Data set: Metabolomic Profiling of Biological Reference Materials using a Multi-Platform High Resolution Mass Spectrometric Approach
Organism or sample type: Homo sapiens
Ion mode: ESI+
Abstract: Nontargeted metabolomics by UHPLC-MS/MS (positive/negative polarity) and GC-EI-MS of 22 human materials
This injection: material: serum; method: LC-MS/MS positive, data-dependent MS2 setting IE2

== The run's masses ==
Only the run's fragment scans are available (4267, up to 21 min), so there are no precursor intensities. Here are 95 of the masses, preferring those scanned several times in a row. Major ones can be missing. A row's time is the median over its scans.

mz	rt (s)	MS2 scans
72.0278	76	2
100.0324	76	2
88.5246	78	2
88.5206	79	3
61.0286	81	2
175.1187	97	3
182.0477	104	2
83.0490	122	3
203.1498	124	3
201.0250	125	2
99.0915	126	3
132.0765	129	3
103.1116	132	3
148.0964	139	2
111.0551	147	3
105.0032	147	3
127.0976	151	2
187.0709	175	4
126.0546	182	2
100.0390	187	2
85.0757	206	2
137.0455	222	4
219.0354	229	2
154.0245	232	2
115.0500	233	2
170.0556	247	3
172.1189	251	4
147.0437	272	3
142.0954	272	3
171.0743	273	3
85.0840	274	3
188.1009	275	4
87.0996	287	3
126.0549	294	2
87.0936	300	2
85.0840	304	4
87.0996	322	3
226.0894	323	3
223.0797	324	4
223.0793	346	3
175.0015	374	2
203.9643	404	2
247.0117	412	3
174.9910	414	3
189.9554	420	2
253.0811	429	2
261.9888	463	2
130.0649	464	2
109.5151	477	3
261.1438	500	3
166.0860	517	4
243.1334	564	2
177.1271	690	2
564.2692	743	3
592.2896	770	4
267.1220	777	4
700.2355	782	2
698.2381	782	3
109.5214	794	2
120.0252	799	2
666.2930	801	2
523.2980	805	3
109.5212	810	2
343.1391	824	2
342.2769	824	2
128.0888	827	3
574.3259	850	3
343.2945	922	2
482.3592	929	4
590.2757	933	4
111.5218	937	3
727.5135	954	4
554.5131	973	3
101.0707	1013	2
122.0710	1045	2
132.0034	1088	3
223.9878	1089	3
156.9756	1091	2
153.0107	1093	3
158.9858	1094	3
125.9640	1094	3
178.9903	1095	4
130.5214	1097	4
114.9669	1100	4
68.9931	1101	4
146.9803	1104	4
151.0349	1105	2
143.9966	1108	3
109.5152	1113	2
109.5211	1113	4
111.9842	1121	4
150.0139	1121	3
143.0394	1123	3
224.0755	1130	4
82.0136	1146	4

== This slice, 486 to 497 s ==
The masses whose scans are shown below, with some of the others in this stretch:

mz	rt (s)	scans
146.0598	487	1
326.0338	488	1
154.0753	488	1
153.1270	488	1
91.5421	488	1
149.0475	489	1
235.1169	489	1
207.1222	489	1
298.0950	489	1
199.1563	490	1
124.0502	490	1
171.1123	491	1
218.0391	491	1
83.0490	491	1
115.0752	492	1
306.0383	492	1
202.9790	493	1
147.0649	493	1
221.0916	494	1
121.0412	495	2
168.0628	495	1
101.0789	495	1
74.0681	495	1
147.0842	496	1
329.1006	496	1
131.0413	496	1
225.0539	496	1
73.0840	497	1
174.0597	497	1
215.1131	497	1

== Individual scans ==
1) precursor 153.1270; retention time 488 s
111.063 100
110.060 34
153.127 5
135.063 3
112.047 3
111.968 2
Best ion formula, uncertain: C10H17O+.

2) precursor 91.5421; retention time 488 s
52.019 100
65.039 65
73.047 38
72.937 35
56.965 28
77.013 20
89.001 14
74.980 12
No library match. Formula: undetermined.

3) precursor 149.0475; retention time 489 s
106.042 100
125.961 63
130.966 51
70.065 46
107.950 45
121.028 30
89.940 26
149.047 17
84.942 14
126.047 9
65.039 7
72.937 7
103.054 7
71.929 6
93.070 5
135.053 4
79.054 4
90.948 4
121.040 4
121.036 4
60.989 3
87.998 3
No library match. Formula: undetermined. Neutral losses: HNCO to 106.042. Small ions: 103.054 C8H7+, 70.065 C4H8N+. Commonly read as 70.065 (proline immonium), though other structures fit.

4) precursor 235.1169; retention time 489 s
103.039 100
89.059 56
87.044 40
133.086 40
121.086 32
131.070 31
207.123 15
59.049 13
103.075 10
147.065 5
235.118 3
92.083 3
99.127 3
Fragment formulas: 133.086 C6H13O3+, 103.039 C4H7O3+, 89.059 C4H9O2+, 87.044 C4H7O2+. Ion formula C10H19O6+; adduct and structure open. Estimated probability 0.99.

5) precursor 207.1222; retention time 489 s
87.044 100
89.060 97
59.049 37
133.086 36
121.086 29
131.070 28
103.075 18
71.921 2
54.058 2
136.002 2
Ion formula C9H19O5+; adduct and structure open. Estimated probability 1.00.

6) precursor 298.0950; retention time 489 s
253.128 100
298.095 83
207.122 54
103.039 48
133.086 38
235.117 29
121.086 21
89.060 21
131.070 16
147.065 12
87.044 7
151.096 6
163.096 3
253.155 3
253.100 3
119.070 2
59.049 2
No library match. Formula: undetermined. Small ions: 133.086 C6H13O3+, 131.070 C6H11O3+, 121.086 C5H13O3+, 103.039 C4H7O3+, 89.060 C4H9O2+. Commonly read as 133.086 (polyethylene glycol unit), 89.060 (polyethylene glycol unit), though other structures fit.

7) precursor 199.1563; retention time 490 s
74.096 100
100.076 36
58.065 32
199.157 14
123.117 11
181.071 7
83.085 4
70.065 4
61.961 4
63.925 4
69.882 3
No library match. Formula: undetermined. Small ions: 123.117 C9H15+, 100.076 C5H10NO+, 74.096 C4H12N+, 58.065 C3H8N+.

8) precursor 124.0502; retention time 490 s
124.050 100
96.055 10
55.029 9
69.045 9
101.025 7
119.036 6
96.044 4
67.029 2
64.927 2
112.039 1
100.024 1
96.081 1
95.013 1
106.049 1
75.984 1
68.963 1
Fragments: 96.055 C4H6N3+, 55.029 C2H3N2+. Ion formula C5H6N3O+; adduct and structure open. Estimated probability 1.00.

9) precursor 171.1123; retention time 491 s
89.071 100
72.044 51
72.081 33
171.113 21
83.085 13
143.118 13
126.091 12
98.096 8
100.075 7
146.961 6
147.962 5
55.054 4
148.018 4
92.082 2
Fragments: 89.071 C3H9N2O+, 72.044 C3H6NO+. C8H15N2O2+; most likely C8H14N2O2 as [M+H]+. No structure assigned. Estimated probability 0.86.
Possible structures for C8H14N2O2 [M+H]+ (probability): 2-methyl-5-propan-2-yl-2,5-dihydropyrazine-3,6-diol, CC1N=C(O)C(C(C)C)N=C1O (18%); something else (82%)

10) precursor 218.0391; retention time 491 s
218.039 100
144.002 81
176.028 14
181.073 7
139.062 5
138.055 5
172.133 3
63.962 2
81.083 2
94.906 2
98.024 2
Best ion formula, uncertain: C9H11ClNO3+. What was isolated is the M+2 isotope of that ion.

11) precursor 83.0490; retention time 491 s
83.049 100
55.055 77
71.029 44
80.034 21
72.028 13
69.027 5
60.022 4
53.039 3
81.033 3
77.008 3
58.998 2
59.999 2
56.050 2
Ion formula C5H7O+; adduct and structure open.

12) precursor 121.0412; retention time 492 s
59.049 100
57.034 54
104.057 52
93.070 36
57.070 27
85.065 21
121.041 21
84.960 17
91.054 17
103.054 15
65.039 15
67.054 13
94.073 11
Assigned ions: 59.049 C3H7O+, 57.034 C3H5O+. C5H10ClO+; most likely C5H9ClO as [M+H]+. No structure assigned. Estimated probability 0.83.
Possible structures for C5H9ClO [M+H]+ (probability): 3-(1-chloroethyl)oxetane, CC(Cl)C1COC1 (6%); 2-(chloromethyl)-2,3-dimethyloxirane, CC1OC1(C)CCl (in silico) (4%); 2-(chloromethyl)oxolane, ClCC1CCCO1 (3%); something else (87%)

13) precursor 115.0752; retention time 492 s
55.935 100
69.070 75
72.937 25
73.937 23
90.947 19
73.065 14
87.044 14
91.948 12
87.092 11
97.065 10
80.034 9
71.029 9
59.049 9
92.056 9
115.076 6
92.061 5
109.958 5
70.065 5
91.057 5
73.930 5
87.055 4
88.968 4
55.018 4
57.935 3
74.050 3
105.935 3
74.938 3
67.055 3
Assigned product ions: 87.044 C4H7O2+, 73.065 C4H9O+, 69.070 C5H9+. C6H11O2+; most likely C6H10O2 as [M+H]+. No structure assigned. Some main peaks are unassigned, so the spectrum may be mixed.

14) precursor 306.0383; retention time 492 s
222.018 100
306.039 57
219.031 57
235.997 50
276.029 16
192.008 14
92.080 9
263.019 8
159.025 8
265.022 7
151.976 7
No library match. Ranked ion formulas (unconfirmed): C9H12N3O7S+ 0.83. The first would be C9H11N3O7S as [M+H]+. Under C9H12N3O7S+: fragment formulas: 276.029 C8H10N3O6S+, 235.997 C5H6N3O6S+, 222.018 C5H8N3O5S+, 192.008 C4H6N3O4S+. Neutral losses: CH2O to 276.029.

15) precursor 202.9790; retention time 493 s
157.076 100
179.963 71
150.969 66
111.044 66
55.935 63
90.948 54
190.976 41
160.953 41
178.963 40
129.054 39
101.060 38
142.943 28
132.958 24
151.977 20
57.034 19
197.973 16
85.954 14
Reads as inorganic or metal-containing ion. Estimated probability 0.65.

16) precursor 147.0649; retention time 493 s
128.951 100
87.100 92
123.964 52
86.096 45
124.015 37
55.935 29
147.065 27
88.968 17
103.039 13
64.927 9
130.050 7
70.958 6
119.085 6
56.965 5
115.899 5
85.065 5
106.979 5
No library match. Formula: undetermined. Small ions: 103.039 C4H7O3+.

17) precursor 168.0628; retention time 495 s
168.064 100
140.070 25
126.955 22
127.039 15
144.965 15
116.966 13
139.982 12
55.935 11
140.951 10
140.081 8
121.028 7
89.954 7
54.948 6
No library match. Formula: undetermined.

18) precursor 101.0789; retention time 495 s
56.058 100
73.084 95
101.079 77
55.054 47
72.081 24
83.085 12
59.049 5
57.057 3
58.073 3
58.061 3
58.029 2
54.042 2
Ion formula C5H10NO+; adduct and structure open. What was isolated is the M+1 isotope of that ion.

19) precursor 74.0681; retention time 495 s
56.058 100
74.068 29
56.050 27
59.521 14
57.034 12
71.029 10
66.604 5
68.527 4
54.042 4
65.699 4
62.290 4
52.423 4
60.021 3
Ion formula C4H9O+; adduct and structure open. What was isolated is the M+1 isotope of that ion.

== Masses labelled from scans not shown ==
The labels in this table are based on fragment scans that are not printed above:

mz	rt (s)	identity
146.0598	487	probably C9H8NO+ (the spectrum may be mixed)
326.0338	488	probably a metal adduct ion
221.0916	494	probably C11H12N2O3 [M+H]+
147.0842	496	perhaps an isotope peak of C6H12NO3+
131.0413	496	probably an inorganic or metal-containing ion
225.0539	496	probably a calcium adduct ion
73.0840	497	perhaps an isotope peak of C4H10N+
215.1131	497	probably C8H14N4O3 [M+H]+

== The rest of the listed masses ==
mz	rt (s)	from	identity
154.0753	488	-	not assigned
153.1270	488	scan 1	tentatively C10H17O+
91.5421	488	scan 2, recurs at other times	not assigned (perhaps background, or a peak's tail)
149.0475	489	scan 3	not assigned
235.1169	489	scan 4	C10H19O6+
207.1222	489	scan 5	C9H19O5+
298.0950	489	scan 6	not assigned
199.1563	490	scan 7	not assigned
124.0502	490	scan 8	C5H6N3O+
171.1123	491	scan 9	probably C8H14N2O2 [M+H]+
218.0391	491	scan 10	perhaps an isotope peak of C9H11ClNO3+
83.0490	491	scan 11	probably C5H7O+
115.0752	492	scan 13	probably C6H10O2 [M+H]+ (the spectrum may be mixed)
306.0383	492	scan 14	not assigned
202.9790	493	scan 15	probably an inorganic or metal-containing ion
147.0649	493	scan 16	not assigned
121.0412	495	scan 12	probably C5H9ClO [M+H]+
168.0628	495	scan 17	not assigned
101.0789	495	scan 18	perhaps an isotope peak of C5H10NO+
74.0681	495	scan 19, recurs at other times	perhaps an isotope peak of C4H9O+ (perhaps background, or a peak's tail)
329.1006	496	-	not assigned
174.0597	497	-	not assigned